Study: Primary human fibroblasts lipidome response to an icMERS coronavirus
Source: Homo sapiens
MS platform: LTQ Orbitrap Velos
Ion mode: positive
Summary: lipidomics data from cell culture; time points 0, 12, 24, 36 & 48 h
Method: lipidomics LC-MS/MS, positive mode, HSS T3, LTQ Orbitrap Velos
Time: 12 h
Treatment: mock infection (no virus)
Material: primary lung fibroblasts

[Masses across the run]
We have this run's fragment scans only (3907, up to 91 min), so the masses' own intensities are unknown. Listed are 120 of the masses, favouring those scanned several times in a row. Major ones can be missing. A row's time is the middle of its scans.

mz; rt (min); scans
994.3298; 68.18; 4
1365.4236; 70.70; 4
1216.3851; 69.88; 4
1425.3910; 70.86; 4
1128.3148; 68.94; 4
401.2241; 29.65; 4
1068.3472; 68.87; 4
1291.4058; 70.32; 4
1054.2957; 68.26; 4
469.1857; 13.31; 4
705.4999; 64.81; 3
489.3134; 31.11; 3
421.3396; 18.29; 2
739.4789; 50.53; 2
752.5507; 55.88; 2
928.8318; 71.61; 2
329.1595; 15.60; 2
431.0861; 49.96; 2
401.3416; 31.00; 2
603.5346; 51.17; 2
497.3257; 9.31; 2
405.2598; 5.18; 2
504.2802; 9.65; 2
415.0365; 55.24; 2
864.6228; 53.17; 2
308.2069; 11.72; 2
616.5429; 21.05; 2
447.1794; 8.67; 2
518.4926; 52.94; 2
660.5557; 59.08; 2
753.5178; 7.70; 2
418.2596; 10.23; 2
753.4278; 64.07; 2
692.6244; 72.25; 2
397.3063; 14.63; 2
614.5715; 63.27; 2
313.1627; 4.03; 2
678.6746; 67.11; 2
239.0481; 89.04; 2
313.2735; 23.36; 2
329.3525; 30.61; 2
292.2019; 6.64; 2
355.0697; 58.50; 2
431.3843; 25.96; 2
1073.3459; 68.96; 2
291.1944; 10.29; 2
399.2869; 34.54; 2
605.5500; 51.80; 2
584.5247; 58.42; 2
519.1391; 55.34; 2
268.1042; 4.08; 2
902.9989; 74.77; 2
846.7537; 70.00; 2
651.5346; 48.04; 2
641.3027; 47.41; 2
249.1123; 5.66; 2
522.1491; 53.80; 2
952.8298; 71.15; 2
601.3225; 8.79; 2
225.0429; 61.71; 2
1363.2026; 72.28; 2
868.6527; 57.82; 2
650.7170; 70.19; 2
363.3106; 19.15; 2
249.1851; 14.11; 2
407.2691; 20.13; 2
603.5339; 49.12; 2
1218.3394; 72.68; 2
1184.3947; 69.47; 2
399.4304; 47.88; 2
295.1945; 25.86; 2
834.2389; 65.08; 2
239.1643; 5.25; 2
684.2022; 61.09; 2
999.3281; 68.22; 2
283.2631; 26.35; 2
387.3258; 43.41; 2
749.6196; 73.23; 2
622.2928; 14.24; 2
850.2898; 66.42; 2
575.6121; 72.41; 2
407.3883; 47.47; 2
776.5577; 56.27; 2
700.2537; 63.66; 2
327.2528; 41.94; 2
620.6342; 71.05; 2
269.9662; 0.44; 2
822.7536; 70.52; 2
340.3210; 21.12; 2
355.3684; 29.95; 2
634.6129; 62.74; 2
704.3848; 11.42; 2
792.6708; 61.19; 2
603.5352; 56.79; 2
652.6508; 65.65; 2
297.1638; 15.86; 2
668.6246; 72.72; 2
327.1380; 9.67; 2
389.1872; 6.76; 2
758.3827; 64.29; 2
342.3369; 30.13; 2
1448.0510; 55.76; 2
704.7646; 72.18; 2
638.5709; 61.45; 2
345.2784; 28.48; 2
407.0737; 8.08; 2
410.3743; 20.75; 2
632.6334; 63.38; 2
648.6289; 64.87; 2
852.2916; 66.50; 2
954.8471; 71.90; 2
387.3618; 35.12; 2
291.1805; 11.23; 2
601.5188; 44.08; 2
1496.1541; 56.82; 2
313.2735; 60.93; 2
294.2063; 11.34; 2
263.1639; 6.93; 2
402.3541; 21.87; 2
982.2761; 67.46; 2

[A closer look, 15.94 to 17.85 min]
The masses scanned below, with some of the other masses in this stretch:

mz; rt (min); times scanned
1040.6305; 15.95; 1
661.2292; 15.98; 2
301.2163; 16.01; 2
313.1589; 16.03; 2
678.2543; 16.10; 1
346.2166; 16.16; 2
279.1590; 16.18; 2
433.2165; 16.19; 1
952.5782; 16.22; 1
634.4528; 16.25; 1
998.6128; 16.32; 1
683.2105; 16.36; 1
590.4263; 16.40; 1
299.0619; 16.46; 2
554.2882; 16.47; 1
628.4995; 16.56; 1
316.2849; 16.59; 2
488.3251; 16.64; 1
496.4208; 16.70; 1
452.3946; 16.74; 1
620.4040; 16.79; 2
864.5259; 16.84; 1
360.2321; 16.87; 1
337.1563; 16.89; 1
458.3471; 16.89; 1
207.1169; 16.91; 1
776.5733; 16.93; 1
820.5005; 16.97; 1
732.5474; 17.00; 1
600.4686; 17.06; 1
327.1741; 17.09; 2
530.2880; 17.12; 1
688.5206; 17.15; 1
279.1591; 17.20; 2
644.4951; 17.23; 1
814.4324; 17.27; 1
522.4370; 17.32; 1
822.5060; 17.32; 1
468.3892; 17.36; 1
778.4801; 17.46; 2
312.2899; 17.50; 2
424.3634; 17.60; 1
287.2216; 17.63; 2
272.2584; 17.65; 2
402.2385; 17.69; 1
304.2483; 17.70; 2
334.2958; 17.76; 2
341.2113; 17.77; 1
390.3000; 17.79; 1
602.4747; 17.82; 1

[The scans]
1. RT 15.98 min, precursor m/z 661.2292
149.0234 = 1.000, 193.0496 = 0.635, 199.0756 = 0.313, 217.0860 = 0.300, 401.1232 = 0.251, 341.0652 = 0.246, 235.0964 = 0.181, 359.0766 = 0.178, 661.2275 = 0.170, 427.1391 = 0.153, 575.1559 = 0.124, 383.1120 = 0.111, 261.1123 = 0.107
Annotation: Ion formula probably C36H37O12+. Confidence 0.72.
Ranked candidates for C36H36O12 [M+H]+: CC1(C)COC(=O)c2ccccc2C(=O)OCCOC(=O)c2ccccc2C(=O)OCC(C)(C)COC(=O)c2ccccc2C(=O)OC1 (in silico) (15%) | not listed (85%)
Annotated peaks: 149.0234 C8H5O3+ | 193.0496 C10H9O4+ | 199.0756 C13H11O2+ | 217.0860 C13H13O3+ | 235.0964 C13H15O4+ | 261.1123 C15H17O4+ | 341.0652 C18H13O7+ | 359.0766 C18H15O8+ | 383.1120 C21H19O7+ | 401.1232 C21H21O8+ | 427.1391 C23H23O8+ | 575.1559 C31H27O11+ (C5H10O lost) | 661.2275 C36H37O12+ (precursor)

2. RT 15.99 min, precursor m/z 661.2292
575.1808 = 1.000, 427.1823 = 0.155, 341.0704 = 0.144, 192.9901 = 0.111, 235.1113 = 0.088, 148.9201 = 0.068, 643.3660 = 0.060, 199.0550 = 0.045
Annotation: Ion formula probably C36H37O12+. A better scan would help confirm this. Much of the strong signal is not assigned to this ion.

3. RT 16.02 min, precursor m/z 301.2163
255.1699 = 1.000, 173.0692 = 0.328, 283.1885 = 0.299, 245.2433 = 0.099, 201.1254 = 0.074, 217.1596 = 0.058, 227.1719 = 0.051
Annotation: Composition C20H29O2+; not identified further. A better scan would help confirm this. Much of the strong signal is not assigned to this ion.

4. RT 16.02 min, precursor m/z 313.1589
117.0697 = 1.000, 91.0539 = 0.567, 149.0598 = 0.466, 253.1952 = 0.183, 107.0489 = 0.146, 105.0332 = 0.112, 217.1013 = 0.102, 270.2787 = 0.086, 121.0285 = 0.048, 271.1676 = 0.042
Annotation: Candidate ion formulas, none certain: C20H22FO2+, score 0.11. Low-mass fragments fit 117.0697 C9H9+, 91.0539 C7H7+.

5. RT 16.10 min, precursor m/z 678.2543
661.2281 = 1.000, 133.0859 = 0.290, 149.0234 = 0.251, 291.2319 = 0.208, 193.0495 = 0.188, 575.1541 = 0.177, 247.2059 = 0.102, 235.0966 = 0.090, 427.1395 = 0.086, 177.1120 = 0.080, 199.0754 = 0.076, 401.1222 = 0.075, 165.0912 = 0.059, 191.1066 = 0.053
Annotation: Ion C36H40NO12+, likely [M+NH4]+ of C36H36O12; structure open. Confidence 0.70.
Ranked candidates for C36H36O12 [M+NH4]+: CC1(C)COC(=O)c2ccc(cc2)C(=O)OCCOC(=O)c2ccc(cc2)C(=O)OCC(C)(C)COC(=O)c2ccc(cc2)C(=O)OC1 (in silico) (6%) | CC1(C)COC(=O)c2cccc(c2)C(=O)OCCOC(=O)c2cccc(c2)C(=O)OCC(C)(C)COC(=O)c2cccc(c2)C(=O)OC1 (in silico) (5%) | not listed (89%)
Annotated peaks: 133.0859 C6H13O3+ | 149.0234 C8H5O3+ | 165.0912 C10H13O2+ | 177.1120 C8H17O4+ | 191.1066 C12H15O2+ | 193.0495 C10H9O4+ | 199.0754 C13H11O2+ | 235.0966 C13H15O4+ | 247.2059 C17H27O+ | 291.2319 C19H31O2+ | 401.1222 C21H21O8+ | 427.1395 C23H23O8+ | 575.1541 C31H27O11+ (C5H13NO lost) | 661.2281 C36H37O12+ (NH3 lost)

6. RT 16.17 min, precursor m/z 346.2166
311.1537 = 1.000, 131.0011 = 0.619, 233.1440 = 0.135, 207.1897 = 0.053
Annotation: Ion formula probably C24H28NO+. A better scan would help confirm this. Much of the strong signal is not assigned to this ion.

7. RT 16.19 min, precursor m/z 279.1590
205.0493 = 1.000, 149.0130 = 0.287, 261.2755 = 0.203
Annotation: Composition C16H23O4+; not identified further. A better scan would help confirm this. Much of the strong signal is not assigned to this ion.

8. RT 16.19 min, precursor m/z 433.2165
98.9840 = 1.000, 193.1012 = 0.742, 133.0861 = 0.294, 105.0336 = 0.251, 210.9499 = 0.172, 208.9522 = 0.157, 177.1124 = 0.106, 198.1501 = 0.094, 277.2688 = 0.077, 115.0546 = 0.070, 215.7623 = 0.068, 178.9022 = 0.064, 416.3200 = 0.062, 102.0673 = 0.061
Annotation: Low-mass fragments fit 133.0861 C6H13O3+, 115.0546 C9H7+.

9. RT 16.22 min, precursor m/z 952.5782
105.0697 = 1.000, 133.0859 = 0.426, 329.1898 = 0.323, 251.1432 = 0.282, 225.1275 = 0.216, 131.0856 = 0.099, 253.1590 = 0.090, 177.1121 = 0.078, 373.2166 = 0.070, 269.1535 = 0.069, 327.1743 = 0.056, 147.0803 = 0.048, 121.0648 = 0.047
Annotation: Low-mass fragments fit 133.0859 C6H13O3+, 131.0856 C10H11+, 105.0697 C8H9+.

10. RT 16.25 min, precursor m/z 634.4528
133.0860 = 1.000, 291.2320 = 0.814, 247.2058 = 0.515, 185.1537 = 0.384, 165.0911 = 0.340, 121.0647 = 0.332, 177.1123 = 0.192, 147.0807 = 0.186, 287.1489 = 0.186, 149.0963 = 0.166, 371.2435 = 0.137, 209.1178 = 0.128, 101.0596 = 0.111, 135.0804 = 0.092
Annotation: Tentatively Nonoxynol-9, CCCCCCCCCc1ccc(OCCOCCOCCOCCOCCOCCOCCOCCOCCO)cc1 (C33H60O10, [M+NH4]+). Confidence 0.64.
Ranked candidates for C33H60O10 [M+NH4]+: Nonoxynol-9, CCCCCCCCCc1ccc(OCCOCCOCCOCCOCCOCCOCCOCCOCCO)cc1 (64%) | CCC(C)CC(C)(CC)c1ccc(OCCOCCOCCOCCOCCOCCOCCOCCOCCO)cc1 (6%) | CCC(C)CCC(CC)c1ccc(OCCOCCOCCOCCOCCOCCOCCOCCOCCO)cc1 (5%) | CCCCCCC(C)(C)c1ccc(OCCOCCOCCOCCOCCOCCOCCOCCOCCO)cc1 (4%) | not listed (21%)
Annotated peaks: 101.0596 C5H9O2+ | 121.0647 C8H9O+ | 133.0860 C6H13O3+ | 135.0804 C9H11O+ | 147.0807 C10H11O+ | 149.0963 C10H13O+ | 165.0911 C10H13O2+ | 177.1123 C8H17O4+ | 185.1537 C11H21O2+ | 209.1178 C12H17O3+ | 247.2058 C17H27O+ | 287.1489 C14H23O6+ | 291.2320 C19H31O2+ | 371.2435 C20H35O6+

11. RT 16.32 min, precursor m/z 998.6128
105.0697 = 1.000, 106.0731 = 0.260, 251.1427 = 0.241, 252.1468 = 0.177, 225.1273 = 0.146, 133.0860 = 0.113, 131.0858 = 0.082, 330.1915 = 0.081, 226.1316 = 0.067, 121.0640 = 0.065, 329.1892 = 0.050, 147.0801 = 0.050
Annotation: Low-mass fragments fit 133.0860 C6H13O3+, 131.0858 C10H11+, 105.0697 C8H9+.

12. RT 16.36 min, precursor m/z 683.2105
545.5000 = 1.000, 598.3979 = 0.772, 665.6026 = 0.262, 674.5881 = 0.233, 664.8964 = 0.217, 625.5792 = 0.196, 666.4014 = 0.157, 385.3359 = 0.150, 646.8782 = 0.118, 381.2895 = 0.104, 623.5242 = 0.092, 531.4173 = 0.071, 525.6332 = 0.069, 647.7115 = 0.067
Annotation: Ion formula probably C36H36NaO12+. This ion alone may not settle the call.

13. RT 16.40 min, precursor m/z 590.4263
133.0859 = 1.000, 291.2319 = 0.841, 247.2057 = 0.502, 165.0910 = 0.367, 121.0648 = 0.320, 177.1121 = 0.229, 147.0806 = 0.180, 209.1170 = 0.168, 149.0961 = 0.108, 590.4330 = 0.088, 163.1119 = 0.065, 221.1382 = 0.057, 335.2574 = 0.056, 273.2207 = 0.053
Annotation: [M+NH4]+ of C31H56O9; a weak lead is CCCCCCCCCc1ccc(OCCOCCOCCOCCOCCOCCOCCOCCO)cc1 or something close to it. Confidence 0.52.
Ranked candidates for C31H56O9 [M+NH4]+: CCCCCCCCCc1ccc(OCCOCCOCCOCCOCCOCCOCCOCCO)cc1 (32%) | CCCCCCC(C)(C)c1ccc(OCCOCCOCCOCCOCCOCCOCCOCCO)cc1 (6%) | CCC(C)CCC(CC)c1ccc(OCCOCCOCCOCCOCCOCCOCCOCCO)cc1 (4%) | CCCCC(CCCC)c1ccc(OCCOCCOCCOCCOCCOCCOCCOCCO)cc1 (4%) | CCCCCC(C)(CC)c1ccc(OCCOCCOCCOCCOCCOCCOCCOCCO)cc1 (3%) | not listed (51%)
Annotated peaks: 121.0648 C8H9O+ | 147.0806 C10H11O+ | 149.0961 C10H13O+ | 163.1119 C11H15O+ | 165.0910 C10H13O2+ | 209.1170 C12H17O3+ | 247.2057 C17H27O+ | 273.2207 C19H29O+ | 291.2319 C19H31O2+ | 590.4330 C31H60NO9+ (precursor)

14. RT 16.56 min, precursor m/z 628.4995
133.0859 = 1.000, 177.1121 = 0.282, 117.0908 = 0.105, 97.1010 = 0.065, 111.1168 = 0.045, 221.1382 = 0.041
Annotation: [M+NH4]+ of C32H66O10; a weak lead is CCCCCCCCCCCCCCOCCOCCOCCOCCOCCOCCOCCOCCOCCO or something close to it. Confidence 0.50.
Ranked candidates for C32H66O10 [M+NH4]+: CCCCCCCCCCCCCCOCCOCCOCCOCCOCCOCCOCCOCCOCCO (31%) | not listed (69%)
Annotated peaks: 97.1010 C7H13+ | 111.1168 C8H15+ | 117.0908 C6H13O2+ | 133.0859 C6H13O3+ | 177.1121 C8H17O4+ | 221.1382 C10H21O5+

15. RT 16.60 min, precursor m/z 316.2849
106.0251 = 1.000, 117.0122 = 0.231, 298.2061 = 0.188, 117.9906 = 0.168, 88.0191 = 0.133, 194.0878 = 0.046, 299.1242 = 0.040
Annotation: Ion formula probably C18H38NO3+. Much of the strong signal is not assigned to this ion.

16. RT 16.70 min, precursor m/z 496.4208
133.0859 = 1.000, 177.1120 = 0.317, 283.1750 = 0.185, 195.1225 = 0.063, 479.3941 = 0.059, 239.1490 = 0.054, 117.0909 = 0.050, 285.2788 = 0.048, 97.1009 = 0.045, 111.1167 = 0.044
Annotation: [M+NH4]+ of C26H54O7; a weak lead is 3,6,9,12,15,18-Hexaoxadotriacontan-1-ol, CCCCCCCCCCCCCCOCCOCCOCCOCCOCCOCCO or something close to it. Confidence 0.52.
Ranked candidates for C26H54O7 [M+NH4]+: 3,6,9,12,15,18-Hexaoxadotriacontan-1-ol, CCCCCCCCCCCCCCOCCOCCOCCOCCOCCOCCO (34%) | not listed (66%)
Annotated peaks: 97.1009 C7H13+ | 111.1167 C8H15+ | 117.0909 C6H13O2+ | 195.1225 C8H19O5+ | 239.1490 C10H23O6+ | 283.1750 C12H27O7+ | 479.3941 C26H55O7+ (NH3 lost)

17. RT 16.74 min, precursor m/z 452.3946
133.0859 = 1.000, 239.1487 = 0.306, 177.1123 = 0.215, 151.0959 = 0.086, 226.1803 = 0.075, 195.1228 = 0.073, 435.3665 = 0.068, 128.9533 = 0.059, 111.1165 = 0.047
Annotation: [M+NH4]+ of C24H50O6; a weak lead is CCCCCCCCCCCCCCOCCOCCOCCOCCOCCO or something close to it. Confidence 0.52.
Ranked candidates for C24H50O6 [M+NH4]+: CCCCCCCCCCCCCCOCCOCCOCCOCCOCCO (45%) | not listed (55%)
Annotated peaks: 111.1165 C8H15+ | 151.0959 C6H15O4+ | 195.1228 C8H19O5+ | 226.1803 C13H24NO2+ | 239.1487 C10H23O6+ | 435.3665 C24H51O6+ (NH3 lost)

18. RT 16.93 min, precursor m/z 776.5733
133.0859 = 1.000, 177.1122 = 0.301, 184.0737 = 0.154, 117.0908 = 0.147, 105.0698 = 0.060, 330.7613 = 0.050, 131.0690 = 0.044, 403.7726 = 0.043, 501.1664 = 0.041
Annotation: [M+NH4]+ of C38H78O14; a weak lead is CCCCCCCCCCCCOCCOCCOCCOCCOCCOCCOCCOCCOCCOCCOCCOCCOCCO or something close to it. Confidence 0.53.
Annotated peaks: 105.0698 C8H9+ | 117.0908 C6H13O2+ | 133.0859 C6H13O3+ | 177.1122 C8H17O4+

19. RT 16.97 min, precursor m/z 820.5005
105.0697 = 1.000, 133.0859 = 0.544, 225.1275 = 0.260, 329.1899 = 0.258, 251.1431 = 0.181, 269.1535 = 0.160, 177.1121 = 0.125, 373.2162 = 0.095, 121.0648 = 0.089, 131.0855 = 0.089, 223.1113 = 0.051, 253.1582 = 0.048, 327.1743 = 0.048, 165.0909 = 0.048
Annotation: Low-mass fragments fit 133.0859 C6H13O3+, 131.0855 C10H11+, 121.0648 C8H9O+, 105.0697 C8H9+.

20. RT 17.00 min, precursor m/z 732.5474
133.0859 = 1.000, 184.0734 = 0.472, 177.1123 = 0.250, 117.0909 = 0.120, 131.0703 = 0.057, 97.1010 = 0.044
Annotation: Low-mass fragments fit 133.0859 C6H13O3+, 131.0703 C6H11O3+, 117.0909 C6H13O2+.

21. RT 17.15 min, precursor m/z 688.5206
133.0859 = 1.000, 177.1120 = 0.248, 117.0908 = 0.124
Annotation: [M+NH4]+ of C34H70O12; a weak lead is CCCCCCCCCCCCOCCOCCOCCOCCOCCOCCOCCOCCOCCOCCOCCO or something close to it. Confidence 0.69. Likely class: Organooxygen compounds.
Annotated peaks: 117.0908 C6H13O2+ | 133.0859 C6H13O3+ | 177.1120 C8H17O4+

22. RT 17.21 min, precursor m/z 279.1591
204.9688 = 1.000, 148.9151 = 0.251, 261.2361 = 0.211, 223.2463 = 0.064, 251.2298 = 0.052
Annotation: Composition C16H23O4+; not identified further. A better scan would help confirm this. Much of the strong signal is not assigned to this ion.

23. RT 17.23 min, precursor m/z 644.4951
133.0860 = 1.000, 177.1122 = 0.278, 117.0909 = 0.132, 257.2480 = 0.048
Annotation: [M+NH4]+ of C32H66O11; a weak lead is CCCCCCCCCCCCOCCOCCOCCOCCOCCOCCOCCOCCOCCOCCO or something close to it. Confidence 0.57.
Annotated peaks: 117.0909 C6H13O2+ | 133.0860 C6H13O3+ | 177.1122 C8H17O4+ | 257.2480 C16H33O2+

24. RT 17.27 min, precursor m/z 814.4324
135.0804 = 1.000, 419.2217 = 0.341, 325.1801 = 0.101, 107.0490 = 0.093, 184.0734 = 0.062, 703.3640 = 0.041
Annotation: [M+NH4]+ of C51H56O8; a weak lead is CC(C)(c1ccc(O)cc1)c1ccc(OCC(O)COc2ccc(C(C)(C)c3ccc(OCC(O)COc4ccc(C(C)(C)c5ccc(O)cc5)cc4)cc3)cc2)cc1 or something close to it. Confidence 0.53.
Ranked candidates for C51H56O8 [M+NH4]+: CC(C)(c1ccc(O)cc1)c1ccc(OCC(O)COc2ccc(C(C)(C)c3ccc(OCC(O)COc4ccc(C(C)(C)c5ccc(O)cc5)cc4)cc3)cc2)cc1 (42%) | not listed (58%)
Annotated peaks: 107.0490 C7H7O+ | 135.0804 C9H11O+ | 325.1801 C21H25O3+ | 419.2217 C27H31O4+ | 703.3640 C45H51O7+ (C6H9NO lost)

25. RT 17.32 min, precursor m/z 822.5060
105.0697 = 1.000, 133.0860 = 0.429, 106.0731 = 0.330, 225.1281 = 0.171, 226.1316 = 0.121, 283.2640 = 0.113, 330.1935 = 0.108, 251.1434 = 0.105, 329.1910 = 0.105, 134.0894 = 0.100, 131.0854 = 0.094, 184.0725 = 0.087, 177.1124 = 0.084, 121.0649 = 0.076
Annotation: Low-mass fragments fit 133.0860 C6H13O3+, 131.0854 C10H11+, 121.0649 C8H9O+, 105.0697 C8H9+.

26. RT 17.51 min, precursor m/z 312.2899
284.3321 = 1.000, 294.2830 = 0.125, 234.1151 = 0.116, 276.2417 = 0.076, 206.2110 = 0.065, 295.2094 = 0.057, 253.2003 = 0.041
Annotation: Ion formula probably C19H38NO2+. Much of the strong signal is not assigned to this ion.

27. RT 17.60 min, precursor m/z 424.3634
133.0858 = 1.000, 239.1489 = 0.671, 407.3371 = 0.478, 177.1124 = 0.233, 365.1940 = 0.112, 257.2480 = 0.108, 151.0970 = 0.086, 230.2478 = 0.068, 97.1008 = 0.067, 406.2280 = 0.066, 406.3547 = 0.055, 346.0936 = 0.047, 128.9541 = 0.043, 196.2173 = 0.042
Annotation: [M+NH4]+ of C22H46O6; probably Laureth-5, CCCCCCCCCCCCOCCOCCOCCOCCOCCO or a near isomer. Confidence 0.90. Likely class: Organooxygen compounds.
Ranked candidates for C22H46O6 [M+NH4]+: Laureth-5, CCCCCCCCCCCCOCCOCCOCCOCCOCCO (39%) | not listed (61%)
Annotated peaks: 97.1008 C7H13+ | 151.0970 C6H15O4+ | 230.2478 C14H32NO+ (C8H18O5 lost) | 239.1489 C10H23O6+ (C12H27N lost) | 407.3371 C22H47O6+ (NH3 lost)

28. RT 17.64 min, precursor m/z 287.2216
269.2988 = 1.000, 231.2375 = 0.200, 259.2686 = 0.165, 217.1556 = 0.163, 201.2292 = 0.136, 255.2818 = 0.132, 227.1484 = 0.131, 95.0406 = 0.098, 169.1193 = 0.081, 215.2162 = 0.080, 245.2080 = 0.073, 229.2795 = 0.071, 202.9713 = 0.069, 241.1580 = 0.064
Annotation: Ion formula probably C16H31O4+. A better scan would help confirm this. Much of the strong signal is not assigned to this ion.

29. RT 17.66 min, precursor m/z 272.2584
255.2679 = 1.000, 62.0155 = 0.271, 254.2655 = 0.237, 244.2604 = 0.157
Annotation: Composition C16H34NO2+; not identified further. Much of the strong signal is not assigned to this ion.

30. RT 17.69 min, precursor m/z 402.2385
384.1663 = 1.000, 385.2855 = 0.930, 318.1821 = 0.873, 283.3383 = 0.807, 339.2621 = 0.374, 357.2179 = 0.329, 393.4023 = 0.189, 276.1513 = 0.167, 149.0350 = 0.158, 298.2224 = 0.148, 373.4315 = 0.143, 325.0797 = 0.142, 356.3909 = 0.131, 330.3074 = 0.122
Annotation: Ion formula probably C22H32N3O4+.

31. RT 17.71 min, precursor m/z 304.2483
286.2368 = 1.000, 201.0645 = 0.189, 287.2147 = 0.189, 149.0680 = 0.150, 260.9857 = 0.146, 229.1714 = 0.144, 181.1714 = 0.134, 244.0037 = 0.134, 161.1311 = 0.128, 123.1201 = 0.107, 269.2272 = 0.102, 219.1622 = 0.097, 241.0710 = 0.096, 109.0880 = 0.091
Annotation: Ion formula probably C16H34NO4+.

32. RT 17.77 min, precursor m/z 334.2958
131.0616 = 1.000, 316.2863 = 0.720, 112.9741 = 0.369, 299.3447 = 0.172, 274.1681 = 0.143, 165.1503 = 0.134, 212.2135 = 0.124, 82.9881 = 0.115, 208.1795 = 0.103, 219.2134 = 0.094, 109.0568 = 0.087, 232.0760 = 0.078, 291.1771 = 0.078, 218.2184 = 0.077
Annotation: Ion formula probably C18H40NO4+. A better scan would help confirm this. Much of the strong signal is not assigned to this ion.

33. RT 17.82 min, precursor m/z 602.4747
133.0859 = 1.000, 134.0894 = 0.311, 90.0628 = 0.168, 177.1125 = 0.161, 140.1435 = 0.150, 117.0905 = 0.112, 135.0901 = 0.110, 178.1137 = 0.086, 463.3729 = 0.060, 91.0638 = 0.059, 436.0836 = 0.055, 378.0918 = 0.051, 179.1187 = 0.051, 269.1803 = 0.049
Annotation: Ion formula probably C30H66NO10+. The selected precursor is its M+2 isotope peak. Confidence 0.55.

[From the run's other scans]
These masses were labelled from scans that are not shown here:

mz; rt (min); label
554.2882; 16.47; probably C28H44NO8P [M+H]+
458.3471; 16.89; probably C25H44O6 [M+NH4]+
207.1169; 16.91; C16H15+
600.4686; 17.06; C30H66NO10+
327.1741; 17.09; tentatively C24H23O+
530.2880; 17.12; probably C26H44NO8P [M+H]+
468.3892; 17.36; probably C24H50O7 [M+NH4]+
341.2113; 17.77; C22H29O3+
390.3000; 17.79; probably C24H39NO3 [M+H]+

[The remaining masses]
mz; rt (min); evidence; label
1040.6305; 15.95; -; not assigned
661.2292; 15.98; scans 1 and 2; tentatively C36H37O12+
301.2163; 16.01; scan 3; probably C20H29O2+ (the spectrum may be mixed)
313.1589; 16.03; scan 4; not assigned
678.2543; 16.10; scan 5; probably C36H36O12 [M+NH4]+
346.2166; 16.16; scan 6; tentatively C24H28NO+ (the spectrum may be mixed)
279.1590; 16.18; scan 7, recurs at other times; probably C16H23O4+ (the spectrum may be mixed) (perhaps background, or a peak's tail)
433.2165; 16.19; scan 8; not assigned
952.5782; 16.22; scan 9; not assigned
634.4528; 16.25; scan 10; tentatively Nonoxynol-9, C33H60O10 [M+NH4]+, usually a lab contaminant
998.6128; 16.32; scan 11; not assigned
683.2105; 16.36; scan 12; tentatively C36H36NaO12+
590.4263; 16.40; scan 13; tentatively CCCCCCCCCc1ccc(OCCOCCOCCOCCOCCOCCOCCOCCO)cc1 or an isomer, C31H56O9 [M+NH4]+, usually a lab contaminant
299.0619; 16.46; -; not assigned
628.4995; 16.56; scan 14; tentatively CCCCCCCCCCCCCCOCCOCCOCCOCCOCCOCCOCCOCCOCCO or an isomer, C32H66O10 [M+NH4]+, usually a lab contaminant
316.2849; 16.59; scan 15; tentatively C18H38NO3+ (the spectrum may be mixed)
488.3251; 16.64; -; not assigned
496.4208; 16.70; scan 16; tentatively 3,6,9,12,15,18-Hexaoxadotriacontan-1-ol or an isomer, C26H54O7 [M+NH4]+, usually a lab contaminant
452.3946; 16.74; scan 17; tentatively CCCCCCCCCCCCCCOCCOCCOCCOCCOCCO or an isomer, C24H50O6 [M+NH4]+, usually a lab contaminant
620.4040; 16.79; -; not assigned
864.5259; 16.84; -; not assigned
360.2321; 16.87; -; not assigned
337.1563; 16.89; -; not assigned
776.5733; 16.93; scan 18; tentatively CCCCCCCCCCCCOCCOCCOCCOCCOCCOCCOCCOCCOCCOCCOCCOCCOCCO or an isomer, C38H78O14 [M+NH4]+, usually a lab contaminant
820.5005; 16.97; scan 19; not assigned
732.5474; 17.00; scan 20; not assigned
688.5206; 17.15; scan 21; tentatively CCCCCCCCCCCCOCCOCCOCCOCCOCCOCCOCCOCCOCCOCCOCCO or an isomer, C34H70O12 [M+NH4]+, usually a lab contaminant
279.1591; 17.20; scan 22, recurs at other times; probably C16H23O4+ (the spectrum may be mixed) (perhaps background, or a peak's tail)
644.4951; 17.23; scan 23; tentatively CCCCCCCCCCCCOCCOCCOCCOCCOCCOCCOCCOCCOCCOCCO or an isomer, C32H66O11 [M+NH4]+, usually a lab contaminant
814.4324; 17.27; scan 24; tentatively CC(C)(c1ccc(O)cc1)c1ccc(OCC(O)COc2ccc(C(C)(C)c3ccc(OCC(O)COc4ccc(C(C)(C)c5ccc(O)cc5)cc4)cc3)cc2)cc1 or an isomer, C51H56O8 [M+NH4]+, usually a lab contaminant
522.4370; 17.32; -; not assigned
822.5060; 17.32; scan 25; not assigned
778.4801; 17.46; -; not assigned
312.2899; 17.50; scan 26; tentatively C19H38NO2+ (the spectrum may be mixed)
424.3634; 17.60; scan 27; likely Laureth-5 or an isomer, C22H46O6 [M+NH4]+, usually a lab contaminant
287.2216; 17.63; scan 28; tentatively C16H31O4+ (the spectrum may be mixed)
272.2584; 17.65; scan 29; probably C16H34NO2+ (the spectrum may be mixed)
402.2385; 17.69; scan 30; tentatively C22H32N3O4+
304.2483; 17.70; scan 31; tentatively C16H34NO4+
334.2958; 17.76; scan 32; tentatively C18H40NO4+ (the spectrum may be mixed)
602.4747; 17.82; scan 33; perhaps an isotope peak of C30H66NO10+